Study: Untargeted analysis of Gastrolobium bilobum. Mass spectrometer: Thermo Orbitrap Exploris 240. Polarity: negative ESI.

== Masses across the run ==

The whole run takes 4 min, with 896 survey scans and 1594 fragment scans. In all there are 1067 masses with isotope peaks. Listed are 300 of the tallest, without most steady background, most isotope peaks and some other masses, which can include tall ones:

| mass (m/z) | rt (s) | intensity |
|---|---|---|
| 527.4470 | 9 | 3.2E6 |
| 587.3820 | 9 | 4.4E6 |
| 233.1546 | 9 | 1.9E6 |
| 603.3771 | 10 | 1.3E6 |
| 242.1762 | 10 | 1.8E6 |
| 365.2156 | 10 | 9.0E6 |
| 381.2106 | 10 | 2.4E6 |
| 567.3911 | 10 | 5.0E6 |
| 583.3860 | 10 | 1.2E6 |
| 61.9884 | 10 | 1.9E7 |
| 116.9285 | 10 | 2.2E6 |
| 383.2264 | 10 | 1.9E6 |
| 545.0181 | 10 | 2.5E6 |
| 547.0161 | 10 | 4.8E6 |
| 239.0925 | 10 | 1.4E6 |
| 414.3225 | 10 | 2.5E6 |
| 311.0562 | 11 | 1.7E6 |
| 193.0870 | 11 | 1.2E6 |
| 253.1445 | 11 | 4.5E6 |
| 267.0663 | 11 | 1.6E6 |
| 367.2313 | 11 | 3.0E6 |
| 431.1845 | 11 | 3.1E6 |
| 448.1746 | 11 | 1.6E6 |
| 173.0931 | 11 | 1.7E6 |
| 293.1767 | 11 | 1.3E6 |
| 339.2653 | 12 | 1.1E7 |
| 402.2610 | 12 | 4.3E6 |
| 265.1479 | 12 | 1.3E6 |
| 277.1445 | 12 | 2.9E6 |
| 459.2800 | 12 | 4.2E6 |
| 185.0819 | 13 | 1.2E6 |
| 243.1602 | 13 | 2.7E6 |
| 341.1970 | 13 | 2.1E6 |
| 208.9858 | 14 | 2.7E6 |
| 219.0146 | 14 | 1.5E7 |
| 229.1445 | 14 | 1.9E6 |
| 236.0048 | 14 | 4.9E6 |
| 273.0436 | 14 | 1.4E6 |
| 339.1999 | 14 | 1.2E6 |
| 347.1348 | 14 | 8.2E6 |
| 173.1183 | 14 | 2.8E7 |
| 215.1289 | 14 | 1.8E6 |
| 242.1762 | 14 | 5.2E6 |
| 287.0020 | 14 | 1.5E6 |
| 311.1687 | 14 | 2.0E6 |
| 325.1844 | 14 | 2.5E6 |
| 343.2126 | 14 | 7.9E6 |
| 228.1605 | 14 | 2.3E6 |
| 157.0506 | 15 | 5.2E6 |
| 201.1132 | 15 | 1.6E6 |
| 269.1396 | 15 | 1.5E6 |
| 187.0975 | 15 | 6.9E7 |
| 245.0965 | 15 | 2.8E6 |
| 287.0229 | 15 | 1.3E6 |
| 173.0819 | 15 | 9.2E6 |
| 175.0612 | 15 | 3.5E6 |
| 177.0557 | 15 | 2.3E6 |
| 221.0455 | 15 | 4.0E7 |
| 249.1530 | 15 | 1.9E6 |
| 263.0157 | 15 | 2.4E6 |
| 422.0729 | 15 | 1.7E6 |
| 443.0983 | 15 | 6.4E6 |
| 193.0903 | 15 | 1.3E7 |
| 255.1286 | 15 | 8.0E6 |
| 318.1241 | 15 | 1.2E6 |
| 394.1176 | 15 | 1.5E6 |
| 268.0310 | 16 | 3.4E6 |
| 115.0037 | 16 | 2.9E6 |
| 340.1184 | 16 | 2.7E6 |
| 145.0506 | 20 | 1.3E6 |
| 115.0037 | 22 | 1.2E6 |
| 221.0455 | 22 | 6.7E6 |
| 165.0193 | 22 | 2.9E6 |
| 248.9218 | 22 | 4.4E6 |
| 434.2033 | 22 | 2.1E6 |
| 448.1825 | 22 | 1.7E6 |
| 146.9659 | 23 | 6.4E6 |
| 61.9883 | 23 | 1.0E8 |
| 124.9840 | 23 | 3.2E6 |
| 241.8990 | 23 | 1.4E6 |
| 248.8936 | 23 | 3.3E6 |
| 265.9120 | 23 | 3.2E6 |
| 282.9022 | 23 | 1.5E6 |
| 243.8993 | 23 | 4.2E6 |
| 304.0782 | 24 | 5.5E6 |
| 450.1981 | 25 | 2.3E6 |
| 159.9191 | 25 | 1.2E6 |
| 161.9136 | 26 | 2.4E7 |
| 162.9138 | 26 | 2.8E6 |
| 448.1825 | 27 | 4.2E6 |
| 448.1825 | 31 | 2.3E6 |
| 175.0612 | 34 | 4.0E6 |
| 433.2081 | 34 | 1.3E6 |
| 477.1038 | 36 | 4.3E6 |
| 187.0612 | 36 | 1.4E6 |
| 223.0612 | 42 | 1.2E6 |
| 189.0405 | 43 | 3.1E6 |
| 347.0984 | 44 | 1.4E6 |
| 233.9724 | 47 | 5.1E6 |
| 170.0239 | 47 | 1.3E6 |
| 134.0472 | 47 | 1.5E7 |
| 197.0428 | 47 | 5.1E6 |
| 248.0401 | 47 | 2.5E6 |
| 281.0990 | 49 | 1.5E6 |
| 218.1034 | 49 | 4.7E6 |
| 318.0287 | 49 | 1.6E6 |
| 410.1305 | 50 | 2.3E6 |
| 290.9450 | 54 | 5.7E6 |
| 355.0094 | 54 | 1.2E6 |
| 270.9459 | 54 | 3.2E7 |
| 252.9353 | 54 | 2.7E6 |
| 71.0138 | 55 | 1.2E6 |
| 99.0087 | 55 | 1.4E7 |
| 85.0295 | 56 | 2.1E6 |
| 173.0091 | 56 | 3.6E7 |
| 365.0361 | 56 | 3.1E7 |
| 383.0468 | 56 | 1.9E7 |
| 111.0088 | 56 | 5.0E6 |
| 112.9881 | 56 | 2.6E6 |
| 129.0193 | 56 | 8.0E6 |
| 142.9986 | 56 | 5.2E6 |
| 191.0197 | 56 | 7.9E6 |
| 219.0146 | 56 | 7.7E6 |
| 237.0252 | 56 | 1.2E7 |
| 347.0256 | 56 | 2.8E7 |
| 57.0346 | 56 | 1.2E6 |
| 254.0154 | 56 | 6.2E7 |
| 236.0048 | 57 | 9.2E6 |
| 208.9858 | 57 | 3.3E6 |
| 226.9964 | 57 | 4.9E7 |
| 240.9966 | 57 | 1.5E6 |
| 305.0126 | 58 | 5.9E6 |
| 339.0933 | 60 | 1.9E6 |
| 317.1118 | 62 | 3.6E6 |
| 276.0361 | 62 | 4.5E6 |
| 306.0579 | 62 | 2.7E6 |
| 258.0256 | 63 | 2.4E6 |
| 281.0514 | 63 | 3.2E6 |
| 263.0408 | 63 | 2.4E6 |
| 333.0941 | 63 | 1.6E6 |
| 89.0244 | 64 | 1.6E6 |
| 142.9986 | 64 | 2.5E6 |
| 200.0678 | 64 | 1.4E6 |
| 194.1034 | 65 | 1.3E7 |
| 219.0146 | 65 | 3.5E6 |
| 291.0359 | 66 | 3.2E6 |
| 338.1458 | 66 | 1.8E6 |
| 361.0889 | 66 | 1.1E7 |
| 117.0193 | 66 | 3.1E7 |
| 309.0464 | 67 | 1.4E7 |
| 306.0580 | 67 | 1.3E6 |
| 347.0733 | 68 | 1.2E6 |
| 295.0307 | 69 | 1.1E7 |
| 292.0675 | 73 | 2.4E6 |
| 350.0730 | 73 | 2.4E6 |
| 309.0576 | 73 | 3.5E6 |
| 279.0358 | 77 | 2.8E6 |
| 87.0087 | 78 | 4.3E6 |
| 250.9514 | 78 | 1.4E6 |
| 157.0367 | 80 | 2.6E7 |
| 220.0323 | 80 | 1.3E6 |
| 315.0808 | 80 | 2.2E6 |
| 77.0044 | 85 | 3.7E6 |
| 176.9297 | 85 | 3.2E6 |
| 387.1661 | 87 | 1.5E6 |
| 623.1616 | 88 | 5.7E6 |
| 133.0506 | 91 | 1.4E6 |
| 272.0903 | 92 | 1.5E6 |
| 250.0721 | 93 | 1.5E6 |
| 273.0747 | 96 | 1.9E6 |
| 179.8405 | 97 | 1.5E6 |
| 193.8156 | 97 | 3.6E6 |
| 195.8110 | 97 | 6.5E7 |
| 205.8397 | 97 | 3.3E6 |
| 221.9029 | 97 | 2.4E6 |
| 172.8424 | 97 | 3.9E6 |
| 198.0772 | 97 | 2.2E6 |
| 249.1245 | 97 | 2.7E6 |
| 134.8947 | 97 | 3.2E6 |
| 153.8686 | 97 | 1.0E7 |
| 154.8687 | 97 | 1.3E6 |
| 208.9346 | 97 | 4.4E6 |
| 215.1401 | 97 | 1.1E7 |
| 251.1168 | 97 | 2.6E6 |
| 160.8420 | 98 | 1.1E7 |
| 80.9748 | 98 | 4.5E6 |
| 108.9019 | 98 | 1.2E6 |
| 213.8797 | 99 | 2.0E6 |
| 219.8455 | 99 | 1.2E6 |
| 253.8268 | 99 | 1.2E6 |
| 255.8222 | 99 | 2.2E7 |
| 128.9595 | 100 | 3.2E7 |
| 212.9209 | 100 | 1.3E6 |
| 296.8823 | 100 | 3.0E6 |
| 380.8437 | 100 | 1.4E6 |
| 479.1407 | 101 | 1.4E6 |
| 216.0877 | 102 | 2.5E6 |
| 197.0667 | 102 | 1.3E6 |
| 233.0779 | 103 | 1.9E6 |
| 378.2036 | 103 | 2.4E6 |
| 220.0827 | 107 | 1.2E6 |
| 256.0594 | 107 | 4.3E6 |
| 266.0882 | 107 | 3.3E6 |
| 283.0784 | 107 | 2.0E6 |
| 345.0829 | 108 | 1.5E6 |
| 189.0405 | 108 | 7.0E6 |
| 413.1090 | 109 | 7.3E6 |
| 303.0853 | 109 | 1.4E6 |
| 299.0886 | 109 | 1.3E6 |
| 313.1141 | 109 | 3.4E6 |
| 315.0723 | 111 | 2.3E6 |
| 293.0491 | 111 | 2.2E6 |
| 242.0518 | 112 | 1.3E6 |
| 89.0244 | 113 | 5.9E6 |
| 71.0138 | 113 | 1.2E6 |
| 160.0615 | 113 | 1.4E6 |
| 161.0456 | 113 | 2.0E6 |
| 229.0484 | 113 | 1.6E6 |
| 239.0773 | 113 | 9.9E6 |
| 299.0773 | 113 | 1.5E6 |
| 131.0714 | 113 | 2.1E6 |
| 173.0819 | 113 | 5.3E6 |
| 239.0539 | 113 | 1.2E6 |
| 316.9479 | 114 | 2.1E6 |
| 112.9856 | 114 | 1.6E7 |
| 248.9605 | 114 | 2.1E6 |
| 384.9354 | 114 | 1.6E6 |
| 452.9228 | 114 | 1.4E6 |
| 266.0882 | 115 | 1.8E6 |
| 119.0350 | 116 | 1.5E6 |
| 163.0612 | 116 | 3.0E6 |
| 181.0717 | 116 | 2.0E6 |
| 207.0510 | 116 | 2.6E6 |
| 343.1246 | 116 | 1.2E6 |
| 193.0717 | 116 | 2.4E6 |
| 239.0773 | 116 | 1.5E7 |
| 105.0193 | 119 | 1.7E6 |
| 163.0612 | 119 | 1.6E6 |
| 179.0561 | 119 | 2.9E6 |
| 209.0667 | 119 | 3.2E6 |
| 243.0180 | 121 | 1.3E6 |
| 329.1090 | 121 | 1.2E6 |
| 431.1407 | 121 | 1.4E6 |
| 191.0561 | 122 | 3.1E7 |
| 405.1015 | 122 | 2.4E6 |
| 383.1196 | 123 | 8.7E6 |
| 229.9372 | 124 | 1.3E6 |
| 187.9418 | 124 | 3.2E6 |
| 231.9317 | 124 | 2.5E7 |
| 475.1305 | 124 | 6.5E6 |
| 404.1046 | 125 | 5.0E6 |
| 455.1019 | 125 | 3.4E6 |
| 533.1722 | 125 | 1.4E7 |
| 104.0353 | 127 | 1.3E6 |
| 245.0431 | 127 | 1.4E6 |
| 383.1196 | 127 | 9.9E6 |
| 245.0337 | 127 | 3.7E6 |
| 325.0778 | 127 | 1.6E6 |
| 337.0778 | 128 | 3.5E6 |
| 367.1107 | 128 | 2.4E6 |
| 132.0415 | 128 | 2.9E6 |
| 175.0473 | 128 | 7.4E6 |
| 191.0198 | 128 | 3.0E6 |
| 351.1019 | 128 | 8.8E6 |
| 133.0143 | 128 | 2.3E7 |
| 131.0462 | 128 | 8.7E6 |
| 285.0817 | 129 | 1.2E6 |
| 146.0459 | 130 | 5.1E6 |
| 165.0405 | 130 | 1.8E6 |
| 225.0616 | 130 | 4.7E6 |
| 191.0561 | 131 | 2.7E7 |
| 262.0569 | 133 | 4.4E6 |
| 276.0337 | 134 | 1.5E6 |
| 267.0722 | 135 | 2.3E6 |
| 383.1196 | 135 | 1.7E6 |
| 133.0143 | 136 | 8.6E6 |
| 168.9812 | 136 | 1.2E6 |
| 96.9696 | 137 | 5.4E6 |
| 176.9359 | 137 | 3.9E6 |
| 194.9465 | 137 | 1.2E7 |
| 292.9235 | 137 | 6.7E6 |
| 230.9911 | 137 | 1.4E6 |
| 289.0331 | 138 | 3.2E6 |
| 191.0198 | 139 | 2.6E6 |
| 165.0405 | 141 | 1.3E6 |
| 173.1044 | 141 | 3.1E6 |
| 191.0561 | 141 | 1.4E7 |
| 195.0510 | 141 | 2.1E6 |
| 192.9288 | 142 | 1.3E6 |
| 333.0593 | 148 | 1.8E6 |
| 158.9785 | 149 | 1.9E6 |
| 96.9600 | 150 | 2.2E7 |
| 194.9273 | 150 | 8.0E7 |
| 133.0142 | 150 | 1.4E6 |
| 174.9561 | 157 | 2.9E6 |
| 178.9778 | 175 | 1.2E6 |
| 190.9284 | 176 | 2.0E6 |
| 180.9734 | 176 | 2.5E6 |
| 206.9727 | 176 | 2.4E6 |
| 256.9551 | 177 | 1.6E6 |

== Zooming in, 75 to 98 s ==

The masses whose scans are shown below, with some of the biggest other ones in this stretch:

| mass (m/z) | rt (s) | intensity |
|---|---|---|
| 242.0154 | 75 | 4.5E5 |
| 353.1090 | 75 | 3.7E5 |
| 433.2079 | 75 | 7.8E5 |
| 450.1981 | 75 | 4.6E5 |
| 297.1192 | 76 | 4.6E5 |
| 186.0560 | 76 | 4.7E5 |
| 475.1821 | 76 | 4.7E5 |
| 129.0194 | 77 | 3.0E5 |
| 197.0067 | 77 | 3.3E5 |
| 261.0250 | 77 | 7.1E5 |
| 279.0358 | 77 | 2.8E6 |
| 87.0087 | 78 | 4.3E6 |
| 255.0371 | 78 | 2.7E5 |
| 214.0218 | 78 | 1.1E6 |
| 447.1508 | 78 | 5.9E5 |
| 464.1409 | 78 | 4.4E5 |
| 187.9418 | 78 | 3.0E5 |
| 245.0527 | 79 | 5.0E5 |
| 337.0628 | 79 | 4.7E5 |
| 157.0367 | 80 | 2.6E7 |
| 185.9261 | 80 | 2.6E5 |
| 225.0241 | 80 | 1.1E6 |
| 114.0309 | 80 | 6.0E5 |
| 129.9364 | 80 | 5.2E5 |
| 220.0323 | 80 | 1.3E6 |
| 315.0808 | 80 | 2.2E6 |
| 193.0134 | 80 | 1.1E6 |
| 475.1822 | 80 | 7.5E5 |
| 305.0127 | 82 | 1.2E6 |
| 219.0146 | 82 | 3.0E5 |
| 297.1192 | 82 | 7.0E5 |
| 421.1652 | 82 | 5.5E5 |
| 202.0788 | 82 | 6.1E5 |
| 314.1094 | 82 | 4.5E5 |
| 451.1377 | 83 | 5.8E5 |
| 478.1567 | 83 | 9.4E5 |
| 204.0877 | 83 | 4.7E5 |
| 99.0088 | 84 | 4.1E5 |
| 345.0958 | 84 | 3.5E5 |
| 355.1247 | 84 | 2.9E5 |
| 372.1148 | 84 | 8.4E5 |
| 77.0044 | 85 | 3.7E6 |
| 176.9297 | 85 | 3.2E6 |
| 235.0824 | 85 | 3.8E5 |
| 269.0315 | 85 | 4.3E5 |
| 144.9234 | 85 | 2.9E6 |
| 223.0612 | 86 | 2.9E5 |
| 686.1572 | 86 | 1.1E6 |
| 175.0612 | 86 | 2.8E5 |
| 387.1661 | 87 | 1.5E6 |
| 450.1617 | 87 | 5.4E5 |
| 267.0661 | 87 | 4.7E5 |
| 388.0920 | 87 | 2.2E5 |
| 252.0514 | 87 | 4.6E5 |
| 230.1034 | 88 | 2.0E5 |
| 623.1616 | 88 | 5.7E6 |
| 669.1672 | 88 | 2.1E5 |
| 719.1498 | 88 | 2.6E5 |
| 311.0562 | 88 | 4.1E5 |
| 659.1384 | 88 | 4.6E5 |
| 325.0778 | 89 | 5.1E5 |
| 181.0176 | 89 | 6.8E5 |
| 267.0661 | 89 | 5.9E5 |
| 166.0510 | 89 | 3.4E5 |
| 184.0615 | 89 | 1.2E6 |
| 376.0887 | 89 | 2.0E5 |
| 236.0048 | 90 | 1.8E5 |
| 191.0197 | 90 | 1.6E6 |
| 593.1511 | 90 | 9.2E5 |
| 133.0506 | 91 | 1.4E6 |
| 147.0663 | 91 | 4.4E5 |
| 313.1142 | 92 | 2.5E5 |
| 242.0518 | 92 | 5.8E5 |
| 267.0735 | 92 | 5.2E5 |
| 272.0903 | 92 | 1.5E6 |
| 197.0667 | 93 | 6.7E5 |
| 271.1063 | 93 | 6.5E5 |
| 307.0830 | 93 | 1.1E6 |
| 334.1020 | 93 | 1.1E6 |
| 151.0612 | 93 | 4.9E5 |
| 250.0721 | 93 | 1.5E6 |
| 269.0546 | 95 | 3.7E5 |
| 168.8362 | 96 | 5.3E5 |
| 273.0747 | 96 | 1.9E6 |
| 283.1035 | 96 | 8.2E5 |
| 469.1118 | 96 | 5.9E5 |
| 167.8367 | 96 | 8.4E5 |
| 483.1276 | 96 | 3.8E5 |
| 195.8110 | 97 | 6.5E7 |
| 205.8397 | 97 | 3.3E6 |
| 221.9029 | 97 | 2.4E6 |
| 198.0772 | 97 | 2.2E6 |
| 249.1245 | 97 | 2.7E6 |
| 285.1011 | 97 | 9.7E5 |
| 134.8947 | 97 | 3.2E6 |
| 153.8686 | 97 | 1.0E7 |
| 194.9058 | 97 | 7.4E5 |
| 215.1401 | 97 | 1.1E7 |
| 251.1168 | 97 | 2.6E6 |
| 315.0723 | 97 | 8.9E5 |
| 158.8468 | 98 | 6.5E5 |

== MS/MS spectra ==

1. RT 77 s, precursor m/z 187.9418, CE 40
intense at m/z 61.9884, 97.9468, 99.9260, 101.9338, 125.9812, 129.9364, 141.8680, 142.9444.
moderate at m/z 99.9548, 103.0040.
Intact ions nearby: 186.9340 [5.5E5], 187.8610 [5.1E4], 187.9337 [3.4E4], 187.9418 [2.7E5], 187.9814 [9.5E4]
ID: Likely inorganic or metal-containing ion.

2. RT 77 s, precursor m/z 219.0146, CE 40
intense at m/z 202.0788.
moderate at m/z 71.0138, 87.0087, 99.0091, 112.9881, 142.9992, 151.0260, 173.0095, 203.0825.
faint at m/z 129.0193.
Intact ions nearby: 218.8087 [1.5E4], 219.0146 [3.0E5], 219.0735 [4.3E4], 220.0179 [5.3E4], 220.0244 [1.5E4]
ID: The ion is C7H7O8-. Much of the strong signal is not assigned to this ion.

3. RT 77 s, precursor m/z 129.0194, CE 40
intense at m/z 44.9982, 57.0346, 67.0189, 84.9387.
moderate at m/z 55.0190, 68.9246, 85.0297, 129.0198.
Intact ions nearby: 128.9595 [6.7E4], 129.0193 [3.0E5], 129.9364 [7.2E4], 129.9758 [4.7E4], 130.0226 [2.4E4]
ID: Likely formula C5H6O4 ([M-H]-, ion C5H5O4-).
Ranked candidates for C5H6O4 [M-H]-: O=C(O)C(O)=CC=CO (in silico) 0.14 | 4-formyloxybut-2-enoic acid, O=COCC=CC(=O)O 0.09 | O=C1CCC(C(=O)O)O1 0.04 | 5-hydroxy-5-(hydroxymethyl)furan-2-one, O=C1C=CC(O)(CO)O1 0.03 | other 0.70
Annotated peaks: 129.0198 precursor | 85.0297 C4H5O2- (loss of CO2) | 67.0189 C4H3O- (loss of CH2O3) | 57.0346 C3H5O- (loss of C2O3) | 55.0190 C3H3O- (loss of C2H2O3) | 44.9982 CHO2- (loss of C4H4O2)

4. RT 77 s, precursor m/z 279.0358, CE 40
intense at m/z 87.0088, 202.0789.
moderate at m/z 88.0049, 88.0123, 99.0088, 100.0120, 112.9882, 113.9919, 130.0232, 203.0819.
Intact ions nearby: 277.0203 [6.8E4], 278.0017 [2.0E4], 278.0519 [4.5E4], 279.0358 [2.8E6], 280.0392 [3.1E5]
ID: Ion formula probably C9H11O10-. Another ion of the same compound would help confirm this. Much of the strong signal is not assigned to this ion.

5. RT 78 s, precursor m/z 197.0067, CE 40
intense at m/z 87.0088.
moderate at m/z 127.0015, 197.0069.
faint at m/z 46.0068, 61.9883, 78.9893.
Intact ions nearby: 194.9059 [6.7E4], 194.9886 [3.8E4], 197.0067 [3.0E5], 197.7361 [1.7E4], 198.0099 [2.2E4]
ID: Likely formula C6H8O6 ([M+Na-2H]-, ion C6H6NaO6-). Another ion of the same compound would help confirm this.
Annotated peaks: 197.0069 precursor | 127.0015 C3H4NaO4- (loss of C3H2O2) | 87.0088 C3H3O3-

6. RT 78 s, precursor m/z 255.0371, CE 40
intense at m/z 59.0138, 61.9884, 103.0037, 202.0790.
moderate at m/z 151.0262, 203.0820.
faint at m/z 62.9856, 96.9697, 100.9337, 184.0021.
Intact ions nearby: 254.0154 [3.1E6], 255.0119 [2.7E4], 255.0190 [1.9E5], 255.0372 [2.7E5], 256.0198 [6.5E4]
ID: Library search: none. Formula: undetermined.

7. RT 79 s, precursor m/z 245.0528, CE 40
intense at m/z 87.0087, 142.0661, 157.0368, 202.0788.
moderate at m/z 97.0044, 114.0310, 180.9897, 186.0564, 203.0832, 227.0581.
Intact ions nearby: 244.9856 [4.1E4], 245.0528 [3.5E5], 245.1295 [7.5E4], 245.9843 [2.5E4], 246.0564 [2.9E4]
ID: Ion formula probably C7H9N4O6-.
Annotated peaks: 157.0368 C4H5N4O3- (loss of C3H4O3) | 114.0310 C3H4N3O2- | 97.0044 C3HN2O2- | 87.0087 C3H3O3-

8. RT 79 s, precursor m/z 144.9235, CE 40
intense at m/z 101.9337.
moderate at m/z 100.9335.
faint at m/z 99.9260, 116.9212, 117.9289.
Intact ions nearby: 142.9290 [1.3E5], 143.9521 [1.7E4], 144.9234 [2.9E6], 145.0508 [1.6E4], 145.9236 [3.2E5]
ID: Likely inorganic or metal-containing ion.

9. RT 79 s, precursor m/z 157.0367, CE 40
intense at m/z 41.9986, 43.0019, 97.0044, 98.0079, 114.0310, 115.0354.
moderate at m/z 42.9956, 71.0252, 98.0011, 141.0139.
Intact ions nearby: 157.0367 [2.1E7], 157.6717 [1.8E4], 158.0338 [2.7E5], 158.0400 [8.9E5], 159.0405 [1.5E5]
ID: The ion is C4H5N4O3-. A better scan would help confirm this. Much of the strong signal is not assigned to this ion.

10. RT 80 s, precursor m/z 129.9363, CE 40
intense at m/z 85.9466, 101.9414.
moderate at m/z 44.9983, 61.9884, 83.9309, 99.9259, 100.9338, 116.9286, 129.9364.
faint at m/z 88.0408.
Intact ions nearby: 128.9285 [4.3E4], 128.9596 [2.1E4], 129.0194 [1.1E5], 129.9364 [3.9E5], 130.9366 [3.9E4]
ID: Likely inorganic or metal-containing ion.

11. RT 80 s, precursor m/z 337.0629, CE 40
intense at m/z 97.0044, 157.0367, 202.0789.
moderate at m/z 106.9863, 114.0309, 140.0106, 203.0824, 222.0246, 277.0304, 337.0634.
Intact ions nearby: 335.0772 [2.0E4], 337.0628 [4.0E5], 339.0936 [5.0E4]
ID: Comes out with scan 9, and together they fit one molecule, C4H6N4O3, as [M-H]- there and [2M+Na-2H]- here. The ion is then C8H10N8NaO6-.
Annotated peaks: 337.0634 precursor | 277.0304 C7H6N6NaO5- (loss of CH4N2O) | 222.0246 C5H5N5NaO4- | 157.0367 C4H5N4O3- | 140.0106 C4H2N3O3- | 114.0309 C3H4N3O2- | 106.9863 C2N2NaO2- | 97.0044 C3HN2O2-

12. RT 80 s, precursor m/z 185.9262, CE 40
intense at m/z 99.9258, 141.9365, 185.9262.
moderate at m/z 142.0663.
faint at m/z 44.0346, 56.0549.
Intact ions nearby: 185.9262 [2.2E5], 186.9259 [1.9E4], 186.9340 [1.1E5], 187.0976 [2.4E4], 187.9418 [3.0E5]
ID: Likely inorganic or metal-containing ion.

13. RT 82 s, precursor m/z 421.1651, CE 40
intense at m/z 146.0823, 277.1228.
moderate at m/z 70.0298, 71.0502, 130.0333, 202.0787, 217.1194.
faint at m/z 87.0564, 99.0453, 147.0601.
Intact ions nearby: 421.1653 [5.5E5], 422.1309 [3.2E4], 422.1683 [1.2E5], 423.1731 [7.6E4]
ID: Likely formula C17H30N2O8S ([M-H]-, ion C17H29N2O8S-).
Ranked candidates for C17H30N2O8S [M-H]-: COC(=O)CC(SCCNC(=O)CCNC(=O)C(O)C(C)(C)CO)C(=O)OC 0.08 | CC(C)(CO)C(O)C(=O)NCCC(=O)NCCSC(=O)CC(O)CCC(=O)O 0.04 | other 0.88
Annotated peaks: 277.1228 C11H21N2O4S- | 217.1194 C9H17N2O4- | 146.0823 C6H12NO3- | 130.0333 C5H8NOS- | 87.0564 C3H7N2O- | 71.0502 C4H7O- | 70.0298 C3H4NO-

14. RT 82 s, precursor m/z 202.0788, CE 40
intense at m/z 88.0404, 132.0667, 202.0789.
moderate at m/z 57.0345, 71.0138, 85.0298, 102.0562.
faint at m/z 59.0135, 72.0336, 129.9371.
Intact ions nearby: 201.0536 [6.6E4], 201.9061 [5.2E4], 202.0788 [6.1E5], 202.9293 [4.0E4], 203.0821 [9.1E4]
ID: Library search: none. Formula: undetermined.

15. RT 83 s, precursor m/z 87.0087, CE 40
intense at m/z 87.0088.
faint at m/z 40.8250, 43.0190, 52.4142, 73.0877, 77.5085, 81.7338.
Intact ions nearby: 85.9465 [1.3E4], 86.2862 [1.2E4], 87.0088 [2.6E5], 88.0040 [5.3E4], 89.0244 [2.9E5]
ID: Appears at about the same time as scan 4, whose fragments include this mass, so it may be a piece broken off in the ion source. From this scan alone: The ion is C3H3O3-. A better scan would help confirm this.

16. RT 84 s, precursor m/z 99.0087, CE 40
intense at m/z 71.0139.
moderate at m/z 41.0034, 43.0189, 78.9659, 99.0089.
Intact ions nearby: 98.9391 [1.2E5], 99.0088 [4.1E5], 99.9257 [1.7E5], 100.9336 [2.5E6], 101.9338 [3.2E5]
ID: The ion is C4H3O3-. Possibly formed in the source.
Annotated peaks: 99.0089 precursor | 71.0139 C3H3O2- (loss of CO) | 43.0189 C2H3O- (loss of C2O2) | 41.0034 C2HO- (loss of C2H2O2)

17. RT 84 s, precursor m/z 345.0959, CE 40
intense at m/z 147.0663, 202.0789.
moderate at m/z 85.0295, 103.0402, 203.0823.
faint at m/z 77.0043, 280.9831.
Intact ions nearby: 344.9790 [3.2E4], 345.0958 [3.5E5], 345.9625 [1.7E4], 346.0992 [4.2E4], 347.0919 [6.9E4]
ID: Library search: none. Formula: undetermined.

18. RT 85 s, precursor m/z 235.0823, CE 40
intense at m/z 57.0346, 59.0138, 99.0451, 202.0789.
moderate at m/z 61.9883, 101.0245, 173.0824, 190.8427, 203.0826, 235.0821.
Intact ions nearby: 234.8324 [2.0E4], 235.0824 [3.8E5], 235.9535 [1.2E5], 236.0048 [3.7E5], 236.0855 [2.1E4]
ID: The ion is C9H15O7-.
Annotated peaks: 235.0821 precursor | 173.0824 C8H13O4- (loss of CH2O3) | 101.0245 C4H5O3- | 99.0451 C5H7O2- | 59.0138 C2H3O2- | 57.0346 C3H5O-

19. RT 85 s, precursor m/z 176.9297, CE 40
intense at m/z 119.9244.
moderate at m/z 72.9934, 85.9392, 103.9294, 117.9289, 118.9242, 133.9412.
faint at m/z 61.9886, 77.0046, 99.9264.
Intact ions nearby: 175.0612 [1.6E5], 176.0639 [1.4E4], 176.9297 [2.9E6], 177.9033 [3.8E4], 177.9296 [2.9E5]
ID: Likely inorganic or metal-containing ion.

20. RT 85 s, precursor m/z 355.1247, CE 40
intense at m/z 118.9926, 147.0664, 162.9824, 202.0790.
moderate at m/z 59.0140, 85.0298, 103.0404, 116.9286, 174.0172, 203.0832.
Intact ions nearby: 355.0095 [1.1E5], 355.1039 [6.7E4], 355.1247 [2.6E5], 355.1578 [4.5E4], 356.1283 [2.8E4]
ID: Ion formula probably C13H23O11-. Much of the strong signal is not assigned to this ion.

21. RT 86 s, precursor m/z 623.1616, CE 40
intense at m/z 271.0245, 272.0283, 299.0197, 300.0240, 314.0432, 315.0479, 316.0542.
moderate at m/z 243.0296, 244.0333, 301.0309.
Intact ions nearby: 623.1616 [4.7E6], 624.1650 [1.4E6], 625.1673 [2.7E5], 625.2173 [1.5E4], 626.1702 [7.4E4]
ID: The ion is C28H31O16-.

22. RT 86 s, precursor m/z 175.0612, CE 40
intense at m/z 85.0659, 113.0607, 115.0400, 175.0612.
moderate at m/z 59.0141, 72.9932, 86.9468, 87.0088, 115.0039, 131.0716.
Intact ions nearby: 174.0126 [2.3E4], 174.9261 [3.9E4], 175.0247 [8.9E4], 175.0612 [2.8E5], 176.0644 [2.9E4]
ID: Formula C7H12O5, ion [M-H]-. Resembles 2-Isopropylmalic acid (CC(C)C(O)(CC(=O)O)C(=O)O) but not peak for peak; possibly an isomer.
Annotated peaks: 175.0612 precursor | 131.0716 C6H11O3- (loss of CO2) | 115.0400 C5H7O3- (loss of C2H4O2) | 113.0607 C6H9O2- (loss of CH2O3) | 85.0659 C5H9O- (loss of C2H2O4) | 59.0141 C2H3O2-

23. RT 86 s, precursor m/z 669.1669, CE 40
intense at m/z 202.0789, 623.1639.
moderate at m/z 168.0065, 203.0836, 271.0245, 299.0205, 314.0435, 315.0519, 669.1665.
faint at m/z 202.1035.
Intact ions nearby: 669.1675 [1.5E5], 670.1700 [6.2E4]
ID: Comes out with scan 21, and the two masses fit one molecule, C28H32O16, as [M-H]- there and [M+HCOO]- here. That would make the ion C29H33O18-.
Annotated peaks: 669.1665 precursor | 315.0519 C16H11O7- | 314.0435 C16H10O7-• | 168.0065 C7H4O5-•

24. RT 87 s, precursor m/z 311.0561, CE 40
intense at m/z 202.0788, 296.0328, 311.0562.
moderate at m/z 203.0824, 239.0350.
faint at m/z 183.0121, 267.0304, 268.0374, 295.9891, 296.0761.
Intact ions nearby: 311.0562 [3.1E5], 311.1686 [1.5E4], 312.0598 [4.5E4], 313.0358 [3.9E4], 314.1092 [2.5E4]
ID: Likely formula C17H12O6 ([M-H]-, ion C17H11O6-).

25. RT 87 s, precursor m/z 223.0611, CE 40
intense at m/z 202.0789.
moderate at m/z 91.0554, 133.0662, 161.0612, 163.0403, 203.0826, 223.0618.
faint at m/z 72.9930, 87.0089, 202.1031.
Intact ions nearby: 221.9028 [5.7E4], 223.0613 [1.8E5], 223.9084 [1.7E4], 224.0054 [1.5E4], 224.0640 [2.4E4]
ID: Ion formula probably C11H11O5-. Much of the strong signal is not assigned to this ion.

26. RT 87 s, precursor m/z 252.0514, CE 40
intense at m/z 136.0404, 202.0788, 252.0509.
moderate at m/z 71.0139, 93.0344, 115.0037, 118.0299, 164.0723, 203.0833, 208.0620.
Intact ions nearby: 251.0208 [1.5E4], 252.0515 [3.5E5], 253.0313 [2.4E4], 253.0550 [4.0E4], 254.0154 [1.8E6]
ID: Likely N-Salicyloylaspartic acid, O=C(O)CC(NC(=O)c1ccccc1O)C(=O)O (C11H11NO6, [M-H]-).
Ranked candidates for C11H11NO6 [M-H]-: N-Salicyloylaspartic acid, O=C(O)CC(NC(=O)c1ccccc1O)C(=O)O 0.71 | other 0.29
Annotated peaks: 252.0509 precursor | 208.0620 C10H10NO4- (loss of CO2) | 164.0723 C9H10NO2- (loss of C2O4) | 136.0404 C7H6NO2- (piece *NC(=O)c1ccccc1O) | 118.0299 C7H4NO- | 115.0037 C4H3O4- (piece *C(CC(=O)O)C(=O)O) | 93.0344 C6H5O- (piece *c1ccccc1O) | 71.0139 C3H3O2-

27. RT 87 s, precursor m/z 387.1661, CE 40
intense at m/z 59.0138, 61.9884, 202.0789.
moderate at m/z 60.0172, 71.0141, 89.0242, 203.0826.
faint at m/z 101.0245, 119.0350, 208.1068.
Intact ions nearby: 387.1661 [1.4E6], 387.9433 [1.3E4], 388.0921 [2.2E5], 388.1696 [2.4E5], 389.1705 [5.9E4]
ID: Ion formula probably C18H27O9-. Much of the strong signal is not assigned to this ion.

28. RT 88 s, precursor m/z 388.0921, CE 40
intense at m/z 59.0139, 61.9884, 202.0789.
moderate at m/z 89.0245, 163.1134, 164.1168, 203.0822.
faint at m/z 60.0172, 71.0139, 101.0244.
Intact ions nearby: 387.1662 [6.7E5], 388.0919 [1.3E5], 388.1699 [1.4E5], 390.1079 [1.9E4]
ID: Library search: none. Tentative formulas, best first: C14H19N3O8P- 0.20. The spectrum may be mixed.

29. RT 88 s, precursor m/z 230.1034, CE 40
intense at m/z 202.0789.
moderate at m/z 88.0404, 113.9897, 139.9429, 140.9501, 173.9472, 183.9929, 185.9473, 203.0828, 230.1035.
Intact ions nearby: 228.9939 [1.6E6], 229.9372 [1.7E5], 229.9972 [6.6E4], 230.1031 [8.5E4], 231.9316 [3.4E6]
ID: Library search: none. Formula: undetermined. The spectrum may be mixed.

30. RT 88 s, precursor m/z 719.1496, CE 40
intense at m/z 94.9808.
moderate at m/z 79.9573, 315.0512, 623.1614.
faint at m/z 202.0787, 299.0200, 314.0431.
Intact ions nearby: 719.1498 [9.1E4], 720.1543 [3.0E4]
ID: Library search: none. Tentative formulas, best first: C29H35O19S- 0.18.

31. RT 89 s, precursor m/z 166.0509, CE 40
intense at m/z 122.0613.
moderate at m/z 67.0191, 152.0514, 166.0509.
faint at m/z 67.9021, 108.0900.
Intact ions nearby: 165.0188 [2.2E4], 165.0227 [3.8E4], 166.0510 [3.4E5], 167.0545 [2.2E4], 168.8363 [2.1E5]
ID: Likely formula C8H9NO3 ([M-H]-, ion C8H8NO3-).
Ranked candidates for C8H9NO3 [M-H]-: 4-Methyl-3-hydroxyanthranilic acid, Cc1ccc(C(=O)O)c(N)c1O 0.16 | other 0.84
Annotated peaks: 166.0509 precursor | 122.0613 C7H8NO- (loss of CO2) | 67.0191 C4H3O- (loss of C4H5NO2)

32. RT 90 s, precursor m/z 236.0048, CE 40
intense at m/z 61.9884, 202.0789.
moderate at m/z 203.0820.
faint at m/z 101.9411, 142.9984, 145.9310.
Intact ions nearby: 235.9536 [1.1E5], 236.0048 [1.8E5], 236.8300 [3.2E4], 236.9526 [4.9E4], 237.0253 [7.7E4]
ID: Ion formula probably C6H6NO9-.
Annotated peaks: 142.9984 C5H3O5- (loss of CH3NO4)

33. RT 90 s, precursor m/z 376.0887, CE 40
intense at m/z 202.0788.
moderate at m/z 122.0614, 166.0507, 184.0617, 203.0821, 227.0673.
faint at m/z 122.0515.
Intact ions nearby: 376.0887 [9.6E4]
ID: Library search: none. Formula: undetermined.

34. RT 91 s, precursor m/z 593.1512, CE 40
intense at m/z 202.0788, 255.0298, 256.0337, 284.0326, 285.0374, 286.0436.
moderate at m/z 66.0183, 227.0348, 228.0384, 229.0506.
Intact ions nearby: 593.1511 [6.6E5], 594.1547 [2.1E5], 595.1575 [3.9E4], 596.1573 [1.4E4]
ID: C27H30O15, seen as [M-H]-. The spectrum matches kaempferol-3-O-rutinoside, CC1OC(OCC2OC(Oc3c(-c4ccc(O)cc4)oc4cc(O)cc(O)c4c3=O)C(O)C(O)C2O)C(O)C(O)C1O (MSI level 2). A positional isomer or stereoisomer could give the same spectrum.
Annotated peaks: 284.0326 C15H8O6-• | 229.0506 C13H9O4- | 227.0348 C13H7O4-

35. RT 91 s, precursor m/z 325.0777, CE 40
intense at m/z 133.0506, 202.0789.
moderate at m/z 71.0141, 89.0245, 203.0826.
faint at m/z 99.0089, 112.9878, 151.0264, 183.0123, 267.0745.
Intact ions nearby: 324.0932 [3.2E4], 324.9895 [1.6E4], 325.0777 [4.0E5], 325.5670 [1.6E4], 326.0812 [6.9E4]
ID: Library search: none. Formula: undetermined.

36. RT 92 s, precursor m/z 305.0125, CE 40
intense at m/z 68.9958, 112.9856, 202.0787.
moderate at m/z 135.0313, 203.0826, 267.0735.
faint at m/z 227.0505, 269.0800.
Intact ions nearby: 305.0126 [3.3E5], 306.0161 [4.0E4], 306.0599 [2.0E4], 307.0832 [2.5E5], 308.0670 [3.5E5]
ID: Likely formula C6H8O7 ([M+CF3COO]-, ion C8H8F3O9-). Another ion of the same compound would help confirm this.
Annotated peaks: 112.9856 C2F3O2- | 68.9958 CF3-

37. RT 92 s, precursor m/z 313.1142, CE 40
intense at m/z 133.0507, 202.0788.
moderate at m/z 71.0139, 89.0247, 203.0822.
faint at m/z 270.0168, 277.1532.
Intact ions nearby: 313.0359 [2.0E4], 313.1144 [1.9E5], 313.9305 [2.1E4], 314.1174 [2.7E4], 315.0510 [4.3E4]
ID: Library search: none. Formula: undetermined. Neutral losses: C6H12O6 to 133.0507.

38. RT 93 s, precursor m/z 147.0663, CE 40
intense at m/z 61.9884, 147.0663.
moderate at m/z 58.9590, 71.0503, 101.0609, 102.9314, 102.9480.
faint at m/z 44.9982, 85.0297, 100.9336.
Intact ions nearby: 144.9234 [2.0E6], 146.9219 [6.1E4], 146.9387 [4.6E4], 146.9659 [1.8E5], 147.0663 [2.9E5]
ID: The ion is C6H11O4-. Much of the strong signal is not assigned to this ion. The spectrum may be mixed.

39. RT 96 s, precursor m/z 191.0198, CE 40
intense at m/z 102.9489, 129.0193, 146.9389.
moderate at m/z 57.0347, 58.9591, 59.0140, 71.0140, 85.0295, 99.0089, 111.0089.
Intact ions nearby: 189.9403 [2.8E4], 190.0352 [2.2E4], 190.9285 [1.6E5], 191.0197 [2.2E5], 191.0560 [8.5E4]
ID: Likely formula C6H8O7 ([M-H]-, ion C6H7O7-). The spectrum may be mixed.

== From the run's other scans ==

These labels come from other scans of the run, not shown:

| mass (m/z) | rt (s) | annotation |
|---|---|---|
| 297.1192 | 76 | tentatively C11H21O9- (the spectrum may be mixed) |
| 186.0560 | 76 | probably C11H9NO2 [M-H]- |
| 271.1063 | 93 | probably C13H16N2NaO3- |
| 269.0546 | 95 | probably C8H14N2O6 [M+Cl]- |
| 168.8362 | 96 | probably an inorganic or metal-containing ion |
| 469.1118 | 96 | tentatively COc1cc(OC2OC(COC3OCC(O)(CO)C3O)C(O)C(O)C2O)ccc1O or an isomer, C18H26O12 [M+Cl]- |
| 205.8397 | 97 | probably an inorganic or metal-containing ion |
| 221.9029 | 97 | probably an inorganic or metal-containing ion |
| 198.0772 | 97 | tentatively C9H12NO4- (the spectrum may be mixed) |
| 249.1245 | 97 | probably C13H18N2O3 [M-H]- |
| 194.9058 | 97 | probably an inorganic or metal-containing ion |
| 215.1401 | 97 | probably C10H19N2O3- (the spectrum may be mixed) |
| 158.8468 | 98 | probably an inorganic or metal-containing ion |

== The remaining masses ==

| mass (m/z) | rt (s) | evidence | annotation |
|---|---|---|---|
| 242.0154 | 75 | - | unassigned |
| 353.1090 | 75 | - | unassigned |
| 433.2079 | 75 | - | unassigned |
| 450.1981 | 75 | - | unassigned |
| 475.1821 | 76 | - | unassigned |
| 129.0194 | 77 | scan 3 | probably C5H6O4 [M-H]- |
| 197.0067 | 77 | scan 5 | probably C6H8O6 [M+Na-2H]- |
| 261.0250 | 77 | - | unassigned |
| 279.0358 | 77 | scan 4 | tentatively C9H11O10- (the spectrum may be mixed) |
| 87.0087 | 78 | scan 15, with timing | C3H3O3-, probably an in-source fragment of the molecule that gives 279.0358 (tentatively C9H11O10-) |
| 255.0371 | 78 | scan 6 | unassigned |
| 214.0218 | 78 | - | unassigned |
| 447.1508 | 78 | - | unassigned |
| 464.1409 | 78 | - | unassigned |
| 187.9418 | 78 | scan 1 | probably an inorganic or metal-containing ion |
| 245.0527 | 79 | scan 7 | tentatively C7H9N4O6- |
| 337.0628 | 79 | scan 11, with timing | probably [2M+Na-2H]- of the molecule that gives 157.0367 (C4H6N4O3) |
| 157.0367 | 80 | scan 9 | probably C4H5N4O3- (the spectrum may be mixed), which with 193.0134, 220.0323, 225.0241, 315.0808, 337.0628 and 114.0309 fits [M-H]- of C4H6N4O3 |
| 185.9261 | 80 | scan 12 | probably an inorganic or metal-containing ion |
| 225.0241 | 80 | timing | probably [M-H+HCOONa]- of the molecule that gives 157.0367 (C4H6N4O3) |
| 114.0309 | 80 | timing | probably an in-source fragment of the molecule that gives 157.0367 (C4H6N4O3) |
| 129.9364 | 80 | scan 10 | probably an inorganic or metal-containing ion |
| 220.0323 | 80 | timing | probably [M+NO3]- of the molecule that gives 157.0367 (C4H6N4O3) |
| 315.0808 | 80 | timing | probably [2M-H]- of the molecule that gives 157.0367 (C4H6N4O3) |
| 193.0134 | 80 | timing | probably [M+Cl]- of the molecule that gives 157.0367 (C4H6N4O3) |
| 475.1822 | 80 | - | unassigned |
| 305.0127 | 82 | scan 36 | probably C6H8O7 [M+CF3COO]- |
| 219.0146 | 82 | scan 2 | probably C7H7O8- (the spectrum may be mixed) |
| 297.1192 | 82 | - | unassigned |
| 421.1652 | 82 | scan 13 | probably C17H30N2O8S [M-H]- |
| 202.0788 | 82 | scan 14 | unassigned |
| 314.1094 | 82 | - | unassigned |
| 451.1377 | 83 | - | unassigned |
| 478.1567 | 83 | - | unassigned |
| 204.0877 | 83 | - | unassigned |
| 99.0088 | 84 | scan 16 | C4H3O3- |
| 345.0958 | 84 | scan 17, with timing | probably [M+Cl]- of the molecule that gives 355.1247 (tentatively C12H22O9) |
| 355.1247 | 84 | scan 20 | tentatively C13H23O11- (the spectrum may be mixed), which with 345.0958 and 372.1148 fits [M+HCOO]- of C12H22O9 |
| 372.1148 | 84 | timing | probably [M+NO3]- of the molecule that gives 355.1247 (tentatively C12H22O9) |
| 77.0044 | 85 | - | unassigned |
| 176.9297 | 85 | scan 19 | probably an inorganic or metal-containing ion |
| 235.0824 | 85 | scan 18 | C9H15O7- |
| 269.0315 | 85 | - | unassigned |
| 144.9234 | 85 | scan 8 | probably an inorganic or metal-containing ion |
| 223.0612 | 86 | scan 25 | tentatively C11H11O5- (the spectrum may be mixed) |
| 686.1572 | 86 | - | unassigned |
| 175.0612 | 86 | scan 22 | tentatively 2-Isopropylmalic acid or an isomer, C7H12O5 [M-H]- |
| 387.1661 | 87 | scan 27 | tentatively C18H27O9- (the spectrum may be mixed) |
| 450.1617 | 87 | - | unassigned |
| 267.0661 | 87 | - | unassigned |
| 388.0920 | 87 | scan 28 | unassigned |
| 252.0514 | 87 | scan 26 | likely N-Salicyloylaspartic acid, C11H11NO6 [M-H]- |
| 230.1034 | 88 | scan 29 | unassigned |
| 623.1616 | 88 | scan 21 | probably C28H31O16-, which with 669.1672 and 659.1384 fits [M-H]- of C28H32O16 |
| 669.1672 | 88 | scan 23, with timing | probably [M+HCOO]- of the molecule that gives 623.1616 (C28H32O16) |
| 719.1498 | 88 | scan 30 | unassigned |
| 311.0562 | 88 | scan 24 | probably C17H12O6 [M-H]- |
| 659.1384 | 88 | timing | probably [M+Cl]- of the molecule that gives 623.1616 (C28H32O16) |
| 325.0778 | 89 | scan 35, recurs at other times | unassigned (perhaps background, or a peak's tail) |
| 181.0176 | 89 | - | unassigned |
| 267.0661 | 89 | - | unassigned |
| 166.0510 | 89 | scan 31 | probably C8H9NO3 [M-H]- |
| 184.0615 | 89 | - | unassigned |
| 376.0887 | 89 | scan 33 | unassigned |
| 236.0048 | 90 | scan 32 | tentatively C6H6NO9- |
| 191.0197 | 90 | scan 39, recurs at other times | probably C6H8O7 [M-H]- (the spectrum may be mixed) (perhaps background, or a peak's tail) |
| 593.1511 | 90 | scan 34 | putatively kaempferol-3-O-rutinoside or an isomer, C27H30O15 [M-H]- |
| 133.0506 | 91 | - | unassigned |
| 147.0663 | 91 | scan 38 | probably C6H11O4- (the spectrum may be mixed) |
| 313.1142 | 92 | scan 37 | unassigned |
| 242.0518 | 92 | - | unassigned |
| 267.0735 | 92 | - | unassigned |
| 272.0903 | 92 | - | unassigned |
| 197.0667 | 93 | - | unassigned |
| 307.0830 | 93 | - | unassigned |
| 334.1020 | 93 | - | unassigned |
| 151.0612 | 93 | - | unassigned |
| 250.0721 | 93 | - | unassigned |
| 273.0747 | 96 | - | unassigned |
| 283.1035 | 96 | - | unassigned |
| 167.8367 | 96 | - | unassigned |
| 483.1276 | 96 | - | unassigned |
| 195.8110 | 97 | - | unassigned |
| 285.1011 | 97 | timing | probably [M+Cl]- of the molecule that gives 249.1245 (C13H18N2O3) |
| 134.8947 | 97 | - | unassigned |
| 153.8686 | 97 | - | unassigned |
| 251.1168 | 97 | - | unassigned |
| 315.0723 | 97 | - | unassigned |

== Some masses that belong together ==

- At 80 s, 7 masses probably come from one molecule, C4H6N4O3: 157.0367 [M-H]-, 193.0134 [M+Cl]-, 220.0323 [M+NO3]-, 225.0241 [M-H+HCOONa]-, 315.0808 [2M-H]-, 337.0628 [2M+Na-2H]- and 114.0309 fragment.
- At 84 s, 3 masses probably come from one molecule, C12H22O9: 355.1247 [M+HCOO]-, 345.0958 [M+Cl]- and 372.1148 [M+NO3]-.
- At 88 s, 3 masses probably come from one molecule, C28H32O16: 623.1616 [M-H]-, 669.1672 [M+HCOO]- and 659.1384 [M+Cl]-.
- At 97 s, 2 masses probably come from one molecule, C13H18N2O3: 249.1245 [M-H]- and 285.1011 [M+Cl]-.